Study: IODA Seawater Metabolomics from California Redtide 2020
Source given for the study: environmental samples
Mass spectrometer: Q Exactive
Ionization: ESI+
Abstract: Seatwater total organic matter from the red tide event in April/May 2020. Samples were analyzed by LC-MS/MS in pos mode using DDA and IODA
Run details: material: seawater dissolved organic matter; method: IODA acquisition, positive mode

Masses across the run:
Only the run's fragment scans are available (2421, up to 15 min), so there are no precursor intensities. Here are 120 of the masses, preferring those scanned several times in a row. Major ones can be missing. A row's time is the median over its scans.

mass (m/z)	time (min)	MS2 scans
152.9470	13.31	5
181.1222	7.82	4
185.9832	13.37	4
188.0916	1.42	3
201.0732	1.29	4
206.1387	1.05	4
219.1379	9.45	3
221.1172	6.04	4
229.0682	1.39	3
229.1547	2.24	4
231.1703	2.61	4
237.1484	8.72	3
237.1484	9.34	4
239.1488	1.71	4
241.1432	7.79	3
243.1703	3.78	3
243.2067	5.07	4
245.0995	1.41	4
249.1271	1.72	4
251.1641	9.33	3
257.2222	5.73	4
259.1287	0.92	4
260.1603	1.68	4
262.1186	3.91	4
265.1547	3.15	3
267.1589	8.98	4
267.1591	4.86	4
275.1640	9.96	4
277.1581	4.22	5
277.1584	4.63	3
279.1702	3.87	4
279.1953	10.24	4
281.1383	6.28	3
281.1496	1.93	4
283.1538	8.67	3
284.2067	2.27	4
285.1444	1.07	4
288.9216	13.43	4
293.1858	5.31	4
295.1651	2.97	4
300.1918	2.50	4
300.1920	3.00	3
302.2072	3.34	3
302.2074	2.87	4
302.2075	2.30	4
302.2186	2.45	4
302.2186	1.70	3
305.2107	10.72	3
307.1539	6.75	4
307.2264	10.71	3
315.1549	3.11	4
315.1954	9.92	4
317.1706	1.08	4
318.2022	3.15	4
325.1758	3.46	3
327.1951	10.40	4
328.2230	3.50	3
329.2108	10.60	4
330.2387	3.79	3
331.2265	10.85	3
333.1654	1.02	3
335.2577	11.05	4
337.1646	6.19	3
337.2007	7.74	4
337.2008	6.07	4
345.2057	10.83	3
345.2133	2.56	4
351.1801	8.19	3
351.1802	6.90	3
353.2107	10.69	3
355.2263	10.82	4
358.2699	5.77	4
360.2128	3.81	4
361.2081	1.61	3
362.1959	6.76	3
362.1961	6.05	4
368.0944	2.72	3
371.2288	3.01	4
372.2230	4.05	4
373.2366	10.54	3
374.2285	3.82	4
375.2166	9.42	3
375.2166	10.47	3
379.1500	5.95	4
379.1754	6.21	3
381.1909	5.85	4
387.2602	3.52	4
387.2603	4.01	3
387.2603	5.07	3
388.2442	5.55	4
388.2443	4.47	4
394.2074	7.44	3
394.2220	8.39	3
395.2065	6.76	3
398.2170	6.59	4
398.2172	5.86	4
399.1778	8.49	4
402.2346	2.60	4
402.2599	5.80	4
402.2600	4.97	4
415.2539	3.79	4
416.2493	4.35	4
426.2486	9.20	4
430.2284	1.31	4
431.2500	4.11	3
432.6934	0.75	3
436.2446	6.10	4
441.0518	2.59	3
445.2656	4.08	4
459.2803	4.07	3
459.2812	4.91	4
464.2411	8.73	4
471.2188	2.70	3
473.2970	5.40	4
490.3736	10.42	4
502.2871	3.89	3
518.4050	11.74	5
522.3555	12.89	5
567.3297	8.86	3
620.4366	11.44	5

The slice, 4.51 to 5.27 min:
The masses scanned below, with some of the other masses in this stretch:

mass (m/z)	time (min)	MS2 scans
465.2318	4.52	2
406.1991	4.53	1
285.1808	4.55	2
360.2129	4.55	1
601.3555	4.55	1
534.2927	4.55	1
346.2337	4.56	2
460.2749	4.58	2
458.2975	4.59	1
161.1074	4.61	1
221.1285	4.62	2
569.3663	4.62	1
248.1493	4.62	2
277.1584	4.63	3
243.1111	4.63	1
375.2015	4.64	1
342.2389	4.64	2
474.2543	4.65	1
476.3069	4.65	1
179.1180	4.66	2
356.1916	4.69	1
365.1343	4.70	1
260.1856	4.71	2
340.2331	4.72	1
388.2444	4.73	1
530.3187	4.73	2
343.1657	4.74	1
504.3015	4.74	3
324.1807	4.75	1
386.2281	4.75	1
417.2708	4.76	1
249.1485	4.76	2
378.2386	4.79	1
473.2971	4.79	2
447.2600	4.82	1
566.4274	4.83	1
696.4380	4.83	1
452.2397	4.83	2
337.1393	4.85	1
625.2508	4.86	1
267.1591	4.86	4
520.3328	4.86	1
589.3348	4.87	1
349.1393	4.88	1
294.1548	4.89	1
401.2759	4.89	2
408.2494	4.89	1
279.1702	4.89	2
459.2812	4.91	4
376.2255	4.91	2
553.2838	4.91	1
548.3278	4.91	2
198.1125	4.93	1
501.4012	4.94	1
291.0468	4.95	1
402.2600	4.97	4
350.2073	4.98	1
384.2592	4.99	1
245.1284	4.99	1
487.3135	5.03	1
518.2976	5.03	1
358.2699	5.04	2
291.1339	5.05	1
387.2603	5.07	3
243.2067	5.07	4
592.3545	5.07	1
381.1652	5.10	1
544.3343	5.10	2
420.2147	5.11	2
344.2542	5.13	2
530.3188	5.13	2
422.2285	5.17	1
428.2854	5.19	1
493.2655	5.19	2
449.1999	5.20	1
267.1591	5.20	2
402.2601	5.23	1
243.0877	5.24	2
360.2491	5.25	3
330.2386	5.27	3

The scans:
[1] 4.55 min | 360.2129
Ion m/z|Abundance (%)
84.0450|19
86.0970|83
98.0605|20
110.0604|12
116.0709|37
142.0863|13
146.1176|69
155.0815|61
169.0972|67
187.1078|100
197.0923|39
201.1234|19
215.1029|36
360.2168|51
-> By mass alone: 169.0972 C8H13N2O2+, 155.0815 C7H11N2O2+, 146.1176 C7H16NO2+, 142.0863 C7H12NO2+, 116.0709 C5H10NO2+, 110.0604 C6H8NO+, 98.0605 C5H8NO+.

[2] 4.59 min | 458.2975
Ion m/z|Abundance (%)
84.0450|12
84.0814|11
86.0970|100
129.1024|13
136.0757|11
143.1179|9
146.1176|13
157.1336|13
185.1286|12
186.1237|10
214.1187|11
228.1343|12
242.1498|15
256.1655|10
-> Ion formula probably C21H40N5O6+.
Peak assignments:
84.0450 C4H6NO+
84.0814 C5H10N+
86.0970 C5H12N+
129.1024 C6H13N2O+
136.0757 C8H10NO+
143.1179 C7H15N2O+
146.1176 C7H16NO2+
157.1336 C8H17N2O+
185.1286 C9H17N2O2+
186.1237 C8H16N3O2+
214.1187 C9H16N3O3+
228.1343 C10H18N3O3+
242.1498 C11H20N3O3+
256.1655 C12H22N3O3+

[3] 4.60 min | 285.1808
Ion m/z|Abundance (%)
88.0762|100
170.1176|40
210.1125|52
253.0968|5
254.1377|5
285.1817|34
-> Ion formula probably C14H25N2O4+.
Peak assignments:
88.0762 C4H10NO+ (C10H15NO3 lost)
170.1176 C9H16NO2+ (C5H9NO2 lost)
210.1125 C11H16NO3+ (C3H9NO lost)
285.1817 C14H25N2O4+ (precursor)

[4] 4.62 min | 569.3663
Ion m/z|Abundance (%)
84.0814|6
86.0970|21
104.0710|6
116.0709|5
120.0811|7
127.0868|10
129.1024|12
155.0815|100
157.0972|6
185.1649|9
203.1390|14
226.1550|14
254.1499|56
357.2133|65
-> By mass alone: 157.0972 C7H13N2O2+, 155.0815 C7H11N2O2+, 129.1024 C6H13N2O+, 127.0868 C6H11N2O+, 120.0811 C8H10N+, 116.0709 C5H10NO2+, 104.0710 C4H10NO2+.

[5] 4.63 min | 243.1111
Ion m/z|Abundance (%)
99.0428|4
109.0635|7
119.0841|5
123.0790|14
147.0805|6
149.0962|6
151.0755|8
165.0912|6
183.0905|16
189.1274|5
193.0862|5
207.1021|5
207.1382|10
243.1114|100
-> Precursor loses C2H4O2 to 183.0905. By mass alone: 165.0912 C10H13O2+, 151.0755 C9H11O2+, 149.0962 C10H13O+.

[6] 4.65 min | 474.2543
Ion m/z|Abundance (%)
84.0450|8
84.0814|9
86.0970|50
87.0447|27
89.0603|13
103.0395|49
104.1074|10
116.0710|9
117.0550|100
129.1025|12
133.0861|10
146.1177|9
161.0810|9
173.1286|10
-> By mass alone: 173.1286 C8H17N2O2+, 161.0810 C7H13O4+, 146.1177 C7H16NO2+, 129.1025 C6H13N2O+, 117.0550 C5H9O3+, 116.0710 C5H10NO2+, 104.1074 C5H14NO+, 103.0395 C4H7O3+.

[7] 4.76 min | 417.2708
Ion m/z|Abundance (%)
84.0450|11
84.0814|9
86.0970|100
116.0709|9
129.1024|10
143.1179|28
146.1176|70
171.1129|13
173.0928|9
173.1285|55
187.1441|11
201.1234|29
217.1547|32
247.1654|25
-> Ion C19H37N4O6+, likely [M+H]+ of C19H36N4O6; structure open.
Peak assignments:
84.0450 C4H6NO+
84.0814 C5H10N+
86.0970 C5H12N+
116.0709 C5H10NO2+
129.1024 C6H13N2O+
143.1179 C7H15N2O+
146.1176 C7H16NO2+
171.1129 C8H15N2O2+
173.0928 C7H13N2O3+
173.1285 C8H17N2O2+
187.1441 C9H19N2O2+
201.1234 C9H17N2O3+
217.1547 C10H21N2O3+
247.1654 C11H23N2O4+ (C8H14N2O2 lost)

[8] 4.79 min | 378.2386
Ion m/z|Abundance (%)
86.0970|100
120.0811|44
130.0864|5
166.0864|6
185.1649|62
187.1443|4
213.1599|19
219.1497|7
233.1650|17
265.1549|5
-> [M+H]+ of C20H31N3O4; a weak lead is Ile-Val-Phe, CCC(C)C(N)C(=O)NC(C(=O)NC(Cc1ccccc1)C(=O)O)C(C)C or something close to it. Likely class: Polypeptides.
Structure candidates for C20H31N3O4 [M+H]+, most likely first:
Ile-Val-Phe, CCC(C)C(N)C(=O)NC(C(=O)NC(Cc1ccccc1)C(=O)O)C(C)C, p=0.13
Leu-Val-Phe, CC(C)CC(N)C(=O)NC(C(=O)NC(Cc1ccccc1)C(=O)O)C(C)C, p=0.10
Val-Leu-Phe, CC(C)CC(NC(=O)C(N)C(C)C)C(=O)NC(Cc1ccccc1)C(=O)O, p=0.07
Val-Ile-Phe, CCC(C)C(NC(=O)C(N)C(C)C)C(=O)NC(Cc1ccccc1)C(=O)O, p=0.06
not listed, p=0.64
Peak assignments:
86.0970 C5H12N+
120.0811 C8H10N+
130.0864 C6H12NO2+
166.0864 C9H12NO2+
185.1649 C10H21N2O+ (C10H11NO3 lost)
187.1443 C9H19N2O2+ (C11H13NO2 lost)
213.1599 C11H21N2O2+ (C9H11NO2 lost)
219.1497 C13H19N2O+ (C7H13NO3 lost)
233.1650 C14H21N2O+ (C6H11NO3 lost)
265.1549 C14H21N2O3+ (C6H11NO lost)

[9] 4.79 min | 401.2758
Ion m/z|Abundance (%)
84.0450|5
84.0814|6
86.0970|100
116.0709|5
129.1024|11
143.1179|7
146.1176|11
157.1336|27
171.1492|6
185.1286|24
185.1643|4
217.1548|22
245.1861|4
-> Ion C19H37N4O5+, likely [M+H]+ of C19H36N4O5; structure open.
Peak assignments:
84.0450 C4H6NO+
84.0814 C5H10N+
86.0970 C5H12N+
116.0709 C5H10NO2+
129.1024 C6H13N2O+
143.1179 C7H15N2O+
146.1176 C7H16NO2+
157.1336 C8H17N2O+
171.1492 C9H19N2O+
185.1286 C9H17N2O2+
185.1643 C10H21N2O+
217.1548 C10H21N2O3+ (C9H16N2O2 lost)
245.1861 C12H25N2O3+ (C7H12N2O2 lost)

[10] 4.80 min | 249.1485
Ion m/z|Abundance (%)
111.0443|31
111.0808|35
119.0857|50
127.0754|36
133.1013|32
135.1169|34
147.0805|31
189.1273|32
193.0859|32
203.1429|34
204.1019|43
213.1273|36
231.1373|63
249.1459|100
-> Precursor loses H2O to 231.1373, 2 H2O to 213.1273, CH2O2 to 203.1429, C4H8 to 193.0859. By mass alone: 135.1169 C10H15+, 127.0754 C7H11O2+, 119.0857 C9H11+, 111.0808 C7H11O+, 111.0443 C6H7O2+.

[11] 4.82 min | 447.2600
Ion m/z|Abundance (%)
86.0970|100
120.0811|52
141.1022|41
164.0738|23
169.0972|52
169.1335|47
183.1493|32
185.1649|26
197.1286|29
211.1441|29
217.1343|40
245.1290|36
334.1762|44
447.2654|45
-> Ion C23H35N4O5+, likely [M+H]+ of C23H34N4O5; structure open.
Structure candidates for C23H34N4O5 [M+H]+, most likely first:
CC(C)CC(N)C(=O)N1CCCC1C(=O)NC(C)C(=O)NC(Cc1ccccc1)C(=O)O (in silico), p=0.08
CCC(C)C(N)C(=O)N1CCCC1C(=O)NC(C)C(=O)NC(Cc1ccccc1)C(=O)O (in silico), p=0.04
not listed, p=0.88
Peak assignments:
86.0970 C5H12N+
120.0811 C8H10N+
141.1022 C7H13N2O+
169.0972 C8H13N2O2+
169.1335 C9H17N2O+
183.1493 C10H19N2O+
185.1649 C10H21N2O+
197.1286 C10H17N2O2+
211.1441 C11H19N2O2+
217.1343 C13H17N2O+
245.1290 C14H17N2O2+
334.1762 C17H24N3O4+ (C6H11NO lost)
447.2654 C23H35N4O5+ (precursor)

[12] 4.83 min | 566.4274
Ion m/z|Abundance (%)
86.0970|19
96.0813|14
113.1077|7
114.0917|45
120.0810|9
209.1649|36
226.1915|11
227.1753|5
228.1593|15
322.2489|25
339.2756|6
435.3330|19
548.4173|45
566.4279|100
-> Tentatively O=C1CCCCCNC(=O)CCCCCNC(=O)CCCCCNC(=O)CCCCCNC(=O)CCCCCN1 (C30H55N5O5, [M+H]+).
Structure candidates for C30H55N5O5 [M+H]+, most likely first:
O=C1CCCCCNC(=O)CCCCCNC(=O)CCCCCNC(=O)CCCCCNC(=O)CCCCCN1, p=0.56
not listed, p=0.44
Peak assignments:
86.0970 C5H12N+
96.0813 C6H10N+
113.1077 C6H13N2+
114.0917 C6H12NO+
120.0810 C8H10N+
209.1649 C12H21N2O+
226.1915 C12H24N3O+
227.1753 C12H23N2O2+
228.1593 C12H22NO3+
322.2489 C18H32N3O2+
339.2756 C18H35N4O2+
435.3330 C24H43N4O3+ (C6H13NO2 lost)
548.4173 C30H54N5O4+ (H2O lost)
566.4279 C30H56N5O5+ (precursor)

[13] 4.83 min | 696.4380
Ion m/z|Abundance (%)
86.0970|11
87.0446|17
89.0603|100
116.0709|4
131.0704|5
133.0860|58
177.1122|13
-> Likely HO-PEG15-OH, OCCOCCOCCOCCOCCOCCOCCOCCOCCOCCOCCOCCOCCOCCOCCO (C30H62O16, [M+NH4]+).
Structure candidates for C30H62O16 [M+NH4]+, most likely first:
HO-PEG15-OH, OCCOCCOCCOCCOCCOCCOCCOCCOCCOCCOCCOCCOCCOCCOCCO, p=0.87
not listed, p=0.13
Peak assignments:
87.0446 C4H7O2+
89.0603 C4H9O2+ (*CCOCCO)
131.0704 C6H11O3+
177.1122 C8H17O4+ (*CCOCCOCCOCCO)

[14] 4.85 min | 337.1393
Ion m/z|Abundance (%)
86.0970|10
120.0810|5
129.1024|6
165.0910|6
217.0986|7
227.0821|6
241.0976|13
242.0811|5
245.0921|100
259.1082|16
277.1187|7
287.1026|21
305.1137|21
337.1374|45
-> Ion formula probably C16H21N2O6+.
Peak assignments:
86.0970 C5H12N+
120.0810 C8H10N+
129.1024 C6H13N2O+
165.0910 C10H13O2+ (C6H8N2O4 lost)
227.0821 C13H11N2O2+
241.0976 C14H13N2O2+
242.0811 C14H12NO3+
245.0921 C13H13N2O3+ (C3H8O3 lost)
259.1082 C14H15N2O3+ (C2H6O3 lost)
277.1187 C14H17N2O4+ (C2H4O2 lost)
287.1026 C15H15N2O4+
305.1137 C15H17N2O5+ (CH4O lost)
337.1374 C16H21N2O6+ (precursor)

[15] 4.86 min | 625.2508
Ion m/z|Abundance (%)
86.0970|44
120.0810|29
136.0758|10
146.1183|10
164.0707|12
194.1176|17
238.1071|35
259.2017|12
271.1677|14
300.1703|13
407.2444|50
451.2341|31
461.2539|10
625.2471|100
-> By mass alone: 136.0758 C8H10NO+, 120.0810 C8H10N+.

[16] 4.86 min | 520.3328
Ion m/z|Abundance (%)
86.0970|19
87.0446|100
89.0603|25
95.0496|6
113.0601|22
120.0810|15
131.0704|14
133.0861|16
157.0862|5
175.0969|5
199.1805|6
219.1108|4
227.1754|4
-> Likely undecaethylene glycol, OCCOCCOCCOCCOCCOCCOCCOCCOCCOCCOCCO or a close isomer (C22H46O12, [M+NH4]+). Likely class: Organooxygen compounds.
Structure candidates for C22H46O12 [M+NH4]+, most likely first:
undecaethylene glycol, OCCOCCOCCOCCOCCOCCOCCOCCOCCOCCOCCO, p=0.42
not listed, p=0.58
Peak assignments:
87.0446 C4H7O2+
89.0603 C4H9O2+
95.0496 C6H7O+
113.0601 C6H9O2+
131.0704 C6H11O3+
157.0862 C8H13O3+
175.0969 C8H15O4+

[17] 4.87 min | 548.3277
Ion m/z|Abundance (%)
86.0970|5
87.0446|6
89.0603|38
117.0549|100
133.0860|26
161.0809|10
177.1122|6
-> Likely COC(=O)COCCOCCOCCOCCOCCOCCOCCOCCOCCOCCO (C23H46O13, [M+NH4]+).
Structure candidates for C23H46O13 [M+NH4]+, most likely first:
COC(=O)COCCOCCOCCOCCOCCOCCOCCOCCOCCOCCO, p=0.73
O=C(O)CCOCCOCCOCCOCCOCCOCCOCCOCCOCCOCCO, p=0.04
not listed, p=0.23
Peak assignments:
87.0446 C4H7O2+
89.0603 C4H9O2+ (*CCOCCO)
117.0549 C5H9O3+
161.0809 C7H13O4+
177.1122 C8H17O4+ (*CCOCCOCCOCCO)

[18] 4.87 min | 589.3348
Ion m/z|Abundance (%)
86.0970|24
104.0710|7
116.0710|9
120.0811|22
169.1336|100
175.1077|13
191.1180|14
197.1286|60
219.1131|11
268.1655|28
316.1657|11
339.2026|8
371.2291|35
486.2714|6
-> By mass alone: 169.1336 C9H17N2O+, 120.0811 C8H10N+, 116.0710 C5H10NO2+, 104.0710 C4H10NO2+.

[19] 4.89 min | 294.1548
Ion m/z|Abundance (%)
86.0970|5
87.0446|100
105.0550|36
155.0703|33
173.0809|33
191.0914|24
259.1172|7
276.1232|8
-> Tentatively 3R-[3R-(3R-Hydroxybutyryloxy)-butyryloxy)buteric acid, CC(O)CC(=O)OC(C)CC(=O)OC(C)CC(=O)O (C12H20O7, [M+NH4]+). Likely class: Carboxylic acids and derivatives.
Structure candidates for C12H20O7 [M+NH4]+, most likely first:
3R-[3R-(3R-Hydroxybutyryloxy)-butyryloxy)buteric acid, CC(O)CC(=O)OC(C)CC(=O)OC(C)CC(=O)O, p=0.70
not listed, p=0.30
Peak assignments:
87.0446 C4H7O2+
105.0550 C4H9O3+ (C8H15NO4 lost)
155.0703 C8H11O3+
173.0809 C8H13O4+ (C4H11NO3 lost)
191.0914 C8H15O5+ (C4H9NO2 lost)
259.1172 C12H19O6+ (H2O + NH3 lost)

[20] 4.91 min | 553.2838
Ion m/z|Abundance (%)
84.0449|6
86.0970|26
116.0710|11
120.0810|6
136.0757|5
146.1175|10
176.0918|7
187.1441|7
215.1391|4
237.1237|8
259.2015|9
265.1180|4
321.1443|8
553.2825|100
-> Comes out with scan 17, and together they fit one molecule, C23H46O13, as [M+NH4]+ there and [M+Na]+ here. Without that clue: Ion formula probably C24H42N4NaO9+. Another ion of the same compound would help confirm this.
Peak assignments:
84.0449 C4H6NO+
86.0970 C5H12N+
116.0710 C5H10NO2+
120.0810 C8H10N+
136.0757 C8H10NO+
146.1175 C7H16NO2+
176.0918 C7H14NO4+
187.1441 C9H19N2O2+
215.1391 C10H19N2O3+
237.1237 C12H17N2O3+
259.2015 C13H27N2O3+
265.1180 C13H17N2O4+
321.1443 C16H21N2O5+
553.2825 C24H42N4NaO9+ (precursor)

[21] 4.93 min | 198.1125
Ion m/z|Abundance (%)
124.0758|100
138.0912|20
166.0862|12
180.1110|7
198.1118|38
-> Ion C10H16NO3+, likely [M+H]+ of C10H15NO3; structure open.
Peak assignments:
124.0758 C7H10NO+ (C3H6O2 lost)
138.0912 C8H12NO+ (C2H4O2 lost)
166.0862 C9H12NO2+ (CH4O lost)
198.1118 C10H16NO3+ (precursor)

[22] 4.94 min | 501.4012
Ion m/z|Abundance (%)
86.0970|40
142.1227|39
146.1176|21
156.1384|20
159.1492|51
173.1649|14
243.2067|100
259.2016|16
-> By mass alone: 173.1649 C9H21N2O+, 159.1492 C8H19N2O+, 156.1384 C9H18NO+, 146.1176 C7H16NO2+, 142.1227 C8H16NO+.

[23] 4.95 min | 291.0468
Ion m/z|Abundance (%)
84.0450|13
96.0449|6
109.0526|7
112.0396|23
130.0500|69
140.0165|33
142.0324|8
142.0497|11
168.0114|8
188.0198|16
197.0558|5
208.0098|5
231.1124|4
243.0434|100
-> Ion C10H15N2O4S2+, likely [M+H]+ of C10H14N2O4S2; structure open.
Peak assignments:
84.0450 C4H6NO+
96.0449 C5H6NO+ (C5H9NO3S2 lost)
112.0396 C5H6NO2+ (C5H9NO2S2 lost)
130.0500 C5H8NO3+ (C5H7NOS2 lost)
140.0165 C6H6NOS+ (C4H9NO3S lost)
142.0324 C6H8NOS+ (C4H7NO3S lost)
142.0497 C6H8NO3+ (C4H7NOS2 lost)
168.0114 C7H6NO2S+ (C3H9NO2S lost)
188.0198 C7H10NOS2+ (C3H5NO3 lost)
197.0558 C8H9N2O4+ (C2H6S2 lost)
208.0098 C6H10NO3S2+ (C4H5NO lost)
243.0434 C9H11N2O4S+ (CH4S lost)

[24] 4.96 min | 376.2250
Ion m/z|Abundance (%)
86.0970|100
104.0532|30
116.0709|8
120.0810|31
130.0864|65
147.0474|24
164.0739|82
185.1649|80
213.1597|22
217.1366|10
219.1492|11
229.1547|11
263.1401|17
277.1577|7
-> Ion C17H34N3O4S+, likely [M+H]+ of C17H33N3O4S; structure open.
Peak assignments:
86.0970 C5H12N+
104.0532 C4H10NS+
116.0709 C5H10NO2+
120.0810 C8H10N+
130.0864 C6H12NO2+
147.0474 C6H11O2S+
164.0739 C6H14NO2S+
185.1649 C10H21N2O+ (C7H13NO3S lost)
213.1597 C11H21N2O2+ (C6H13NO2S lost)
217.1366 C10H21N2OS+ (C7H13NO3 lost)
229.1547 C11H21N2O3+ (C6H13NOS lost)
277.1577 C12H25N2O3S+ (C5H9NO lost)

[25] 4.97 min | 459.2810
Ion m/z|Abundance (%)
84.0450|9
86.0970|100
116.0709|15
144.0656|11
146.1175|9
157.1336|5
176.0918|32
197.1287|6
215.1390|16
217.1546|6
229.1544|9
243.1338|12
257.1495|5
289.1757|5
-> Ion formula probably C21H39N4O7+.
Peak assignments:
84.0450 C4H6NO+
86.0970 C5H12N+
116.0709 C5H10NO2+
144.0656 C6H10NO3+
146.1175 C7H16NO2+
157.1336 C8H17N2O+
176.0918 C7H14NO4+
197.1287 C10H17N2O2+
215.1390 C10H19N2O3+
217.1546 C10H21N2O3+
229.1544 C11H21N2O3+
243.1338 C11H19N2O4+
257.1495 C12H21N2O4+
289.1757 C13H25N2O5+ (C8H14N2O2 lost)

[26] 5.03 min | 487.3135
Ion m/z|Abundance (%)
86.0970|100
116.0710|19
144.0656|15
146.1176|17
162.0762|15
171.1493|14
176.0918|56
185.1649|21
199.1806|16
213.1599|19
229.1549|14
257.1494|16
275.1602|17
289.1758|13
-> Ion formula probably C23H43N4O7+.
Peak assignments:
86.0970 C5H12N+
116.0710 C5H10NO2+
144.0656 C6H10NO3+
146.1176 C7H16NO2+
162.0762 C6H12NO4+
171.1493 C9H19N2O+
176.0918 C7H14NO4+
185.1649 C10H21N2O+
199.1806 C11H23N2O+
213.1599 C11H21N2O2+
229.1549 C11H21N2O3+
257.1494 C12H21N2O4+
275.1602 C12H23N2O5+
289.1758 C13H25N2O5+ (C10H18N2O2 lost)

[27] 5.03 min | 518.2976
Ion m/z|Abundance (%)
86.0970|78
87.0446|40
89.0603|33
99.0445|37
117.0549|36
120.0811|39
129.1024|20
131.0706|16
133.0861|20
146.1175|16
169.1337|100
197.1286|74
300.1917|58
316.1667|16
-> By mass alone: 169.1337 C9H17N2O+, 146.1175 C7H16NO2+, 131.0706 C6H11O3+, 129.1024 C6H13N2O+, 120.0811 C8H10N+, 117.0549 C5H9O3+, 99.0445 C5H7O2+.

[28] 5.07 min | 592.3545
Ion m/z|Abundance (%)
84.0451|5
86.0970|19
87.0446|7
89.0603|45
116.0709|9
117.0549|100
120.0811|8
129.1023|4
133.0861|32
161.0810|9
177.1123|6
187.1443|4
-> Likely COC(=O)COCCOCCOCCOCCOCCOCCOCCOCCOCCOCCOCCO (C25H50O14, [M+NH4]+).
Structure candidates for C25H50O14 [M+NH4]+, most likely first:
COC(=O)COCCOCCOCCOCCOCCOCCOCCOCCOCCOCCOCCO, p=0.70
not listed, p=0.30
Peak assignments:
87.0446 C4H7O2+
89.0603 C4H9O2+ (*CCOCCO)
117.0549 C5H9O3+
161.0810 C7H13O4+
177.1123 C8H17O4+ (*CCOCCOCCOCCO)

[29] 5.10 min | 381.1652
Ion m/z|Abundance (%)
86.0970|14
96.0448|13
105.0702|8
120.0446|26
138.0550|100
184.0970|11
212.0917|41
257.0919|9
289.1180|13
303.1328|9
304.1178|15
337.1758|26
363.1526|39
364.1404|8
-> Ion C18H25N2O7+, likely [M+H]+ of C18H24N2O7; structure open.
Peak assignments:
86.0970 C5H12N+
96.0448 C5H6NO+
105.0702 C8H9+
120.0446 C7H6NO+
138.0550 C7H8NO2+
184.0970 C9H14NO3+ (C9H11NO4 lost)
212.0917 C10H14NO4+ (C8H11NO3 lost)
289.1180 C15H17N2O4+ (C3H8O3 lost)
304.1178 C16H18NO5+ (C2H7NO2 lost)
337.1758 C17H25N2O5+ (CO2 lost)
364.1404 C18H22NO7+ (NH3 lost)

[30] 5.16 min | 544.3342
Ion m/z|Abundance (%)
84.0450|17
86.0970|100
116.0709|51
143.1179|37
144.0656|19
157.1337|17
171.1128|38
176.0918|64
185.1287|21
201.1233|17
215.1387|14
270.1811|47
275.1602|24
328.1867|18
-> Ion C25H46N5O8+, likely [M+H]+ of C25H45N5O8; structure open. This scan alone may not settle the call.
Peak assignments:
84.0450 C4H6NO+
86.0970 C5H12N+
116.0709 C5H10NO2+
143.1179 C7H15N2O+
144.0656 C6H10NO3+
157.1337 C8H17N2O+
171.1128 C8H15N2O2+
176.0918 C7H14NO4+
185.1287 C9H17N2O2+
201.1233 C9H17N2O3+
215.1387 C10H19N2O3+
270.1811 C13H24N3O3+
275.1602 C12H23N2O5+
328.1867 C15H26N3O5+

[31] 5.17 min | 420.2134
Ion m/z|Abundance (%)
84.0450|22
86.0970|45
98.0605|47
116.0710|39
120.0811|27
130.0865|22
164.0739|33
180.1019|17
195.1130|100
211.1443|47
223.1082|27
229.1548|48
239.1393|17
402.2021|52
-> Ranked ion formulas (unconfirmed): C21H30N3O6+ 0.15. By mass alone: 130.0865 C6H12NO2+, 120.0811 C8H10N+, 116.0710 C5H10NO2+, 98.0605 C5H8NO+.

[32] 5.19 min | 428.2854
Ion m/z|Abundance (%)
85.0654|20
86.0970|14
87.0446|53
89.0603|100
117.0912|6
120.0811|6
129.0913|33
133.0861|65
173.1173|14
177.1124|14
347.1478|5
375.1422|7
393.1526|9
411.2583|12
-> Tentatively C=CCOCCOCCOCCOCCOCCOCCOCCOCCO (C19H38O9, [M+NH4]+).
Structure candidates for C19H38O9 [M+NH4]+, most likely first:
C=CCOCCOCCOCCOCCOCCOCCOCCOCCO, p=0.59
C=C(C)OCCOCCOCCOCCOCCOCCOCCOCCO, p=0.05
not listed, p=0.36
Peak assignments:
85.0654 C5H9O+
87.0446 C4H7O2+
89.0603 C4H9O2+
117.0912 C6H13O2+
129.0913 C7H13O2+
173.1173 C9H17O3+
177.1124 C8H17O4+
411.2583 C19H39O9+ (NH3 lost)

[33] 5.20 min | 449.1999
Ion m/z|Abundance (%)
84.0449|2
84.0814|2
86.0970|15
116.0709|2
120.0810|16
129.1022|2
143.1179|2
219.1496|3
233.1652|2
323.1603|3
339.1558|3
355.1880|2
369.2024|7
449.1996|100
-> By mass alone: 143.1179 C7H15N2O+, 129.1022 C6H13N2O+, 120.0810 C8H10N+, 116.0709 C5H10NO2+, 84.0449 C4H6NO+.

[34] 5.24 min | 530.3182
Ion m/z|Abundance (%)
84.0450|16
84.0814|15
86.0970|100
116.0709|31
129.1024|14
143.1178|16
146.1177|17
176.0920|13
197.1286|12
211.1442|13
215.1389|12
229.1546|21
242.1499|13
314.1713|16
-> By mass alone: 146.1177 C7H16NO2+, 143.1178 C7H15N2O+, 129.1024 C6H13N2O+, 116.0709 C5H10NO2+.

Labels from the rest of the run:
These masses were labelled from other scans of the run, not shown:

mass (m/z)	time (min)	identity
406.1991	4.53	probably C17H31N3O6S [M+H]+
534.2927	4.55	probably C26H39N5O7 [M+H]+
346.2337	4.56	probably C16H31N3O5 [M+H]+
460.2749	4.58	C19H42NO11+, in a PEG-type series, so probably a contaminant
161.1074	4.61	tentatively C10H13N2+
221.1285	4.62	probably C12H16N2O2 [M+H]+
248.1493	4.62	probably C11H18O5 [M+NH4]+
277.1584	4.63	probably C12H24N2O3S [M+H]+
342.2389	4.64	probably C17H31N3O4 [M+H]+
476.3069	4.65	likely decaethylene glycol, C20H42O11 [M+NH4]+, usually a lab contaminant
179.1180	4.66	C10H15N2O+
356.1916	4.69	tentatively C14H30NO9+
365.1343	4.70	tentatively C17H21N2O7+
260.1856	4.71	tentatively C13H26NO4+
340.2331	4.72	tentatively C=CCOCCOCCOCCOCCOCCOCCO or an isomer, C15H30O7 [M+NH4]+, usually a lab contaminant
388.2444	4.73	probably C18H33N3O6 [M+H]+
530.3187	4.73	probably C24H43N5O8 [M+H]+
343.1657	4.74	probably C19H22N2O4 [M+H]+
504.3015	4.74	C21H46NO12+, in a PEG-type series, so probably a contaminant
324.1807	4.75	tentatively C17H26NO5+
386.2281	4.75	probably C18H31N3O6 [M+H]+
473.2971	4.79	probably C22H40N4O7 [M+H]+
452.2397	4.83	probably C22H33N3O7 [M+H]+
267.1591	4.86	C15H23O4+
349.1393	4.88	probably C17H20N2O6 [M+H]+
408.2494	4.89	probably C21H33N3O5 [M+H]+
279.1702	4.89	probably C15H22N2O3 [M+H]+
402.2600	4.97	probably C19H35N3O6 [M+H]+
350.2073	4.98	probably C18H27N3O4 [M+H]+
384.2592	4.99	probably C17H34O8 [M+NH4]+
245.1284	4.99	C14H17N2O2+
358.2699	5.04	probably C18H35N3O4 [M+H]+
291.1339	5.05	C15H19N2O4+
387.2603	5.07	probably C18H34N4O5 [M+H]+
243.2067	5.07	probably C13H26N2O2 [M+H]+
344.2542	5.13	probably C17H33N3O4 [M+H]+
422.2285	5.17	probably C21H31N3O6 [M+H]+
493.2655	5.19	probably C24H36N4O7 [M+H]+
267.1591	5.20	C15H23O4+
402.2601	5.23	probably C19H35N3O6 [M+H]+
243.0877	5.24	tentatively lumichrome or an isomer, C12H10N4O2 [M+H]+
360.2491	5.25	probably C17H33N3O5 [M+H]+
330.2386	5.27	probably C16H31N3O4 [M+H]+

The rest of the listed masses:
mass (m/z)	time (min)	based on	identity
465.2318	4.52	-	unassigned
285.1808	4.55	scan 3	tentatively C14H25N2O4+
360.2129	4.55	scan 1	unassigned
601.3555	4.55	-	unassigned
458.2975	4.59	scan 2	tentatively C21H40N5O6+
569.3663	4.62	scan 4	unassigned
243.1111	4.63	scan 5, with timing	probably [M+Na]+ of the molecule that gives 221.1285 (C12H16N2O2)
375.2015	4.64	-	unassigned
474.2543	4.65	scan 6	unassigned
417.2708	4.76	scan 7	probably C19H36N4O6 [M+H]+
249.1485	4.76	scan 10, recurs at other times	unassigned (perhaps background, or a peak's tail)
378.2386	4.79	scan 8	tentatively Ile-Val-Phe or an isomer, C20H31N3O4 [M+H]+
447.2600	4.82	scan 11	probably C23H34N4O5 [M+H]+
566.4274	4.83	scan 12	tentatively O=C1CCCCCNC(=O)CCCCCNC(=O)CCCCCNC(=O)CCCCCNC(=O)CCCCCN1, C30H55N5O5 [M+H]+, usually a lab contaminant
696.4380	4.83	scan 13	likely HO-PEG15-OH, C30H62O16 [M+NH4]+, usually a lab contaminant
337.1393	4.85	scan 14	tentatively C16H21N2O6+
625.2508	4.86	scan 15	unassigned
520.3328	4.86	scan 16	likely undecaethylene glycol or an isomer, C22H46O12 [M+NH4]+, usually a lab contaminant
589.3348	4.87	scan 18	unassigned
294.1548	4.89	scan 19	tentatively 3R-[3R-(3R-Hydroxybutyryloxy)-butyryloxy)buteric acid, C12H20O7 [M+NH4]+
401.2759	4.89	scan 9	probably C19H36N4O5 [M+H]+
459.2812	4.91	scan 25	tentatively C21H39N4O7+
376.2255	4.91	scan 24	probably C17H33N3O4S [M+H]+
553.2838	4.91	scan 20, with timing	tentatively C24H42N4NaO9+, though it may just be [M+Na]+ of the molecule that gives 548.3278 (likely COC(=O)COCCOCCOCCOCCOCCOCCOCCOCCOCCOCCO), usually a lab contaminant
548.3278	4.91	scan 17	likely COC(=O)COCCOCCOCCOCCOCCOCCOCCOCCOCCOCCO, C23H46O13 [M+NH4]+, usually a lab contaminant
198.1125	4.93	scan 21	probably C10H15NO3 [M+H]+
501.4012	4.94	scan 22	unassigned
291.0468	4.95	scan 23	probably C10H14N2O4S2 [M+H]+
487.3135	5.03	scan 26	tentatively C23H43N4O7+
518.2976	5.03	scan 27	unassigned
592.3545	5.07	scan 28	likely COC(=O)COCCOCCOCCOCCOCCOCCOCCOCCOCCOCCOCCO, C25H50O14 [M+NH4]+, usually a lab contaminant
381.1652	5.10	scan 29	probably C18H24N2O7 [M+H]+
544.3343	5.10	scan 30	probably C25H45N5O8 [M+H]+
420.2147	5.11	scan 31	unassigned
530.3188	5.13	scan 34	unassigned
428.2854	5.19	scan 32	tentatively C=CCOCCOCCOCCOCCOCCOCCOCCOCCO, C19H38O9 [M+NH4]+, usually a lab contaminant
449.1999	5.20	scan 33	unassigned

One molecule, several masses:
- At 4.62 min, 2 masses probably come from one molecule, C12H16N2O2: 221.1285 [M+H]+ and 243.1111 [M+Na]+.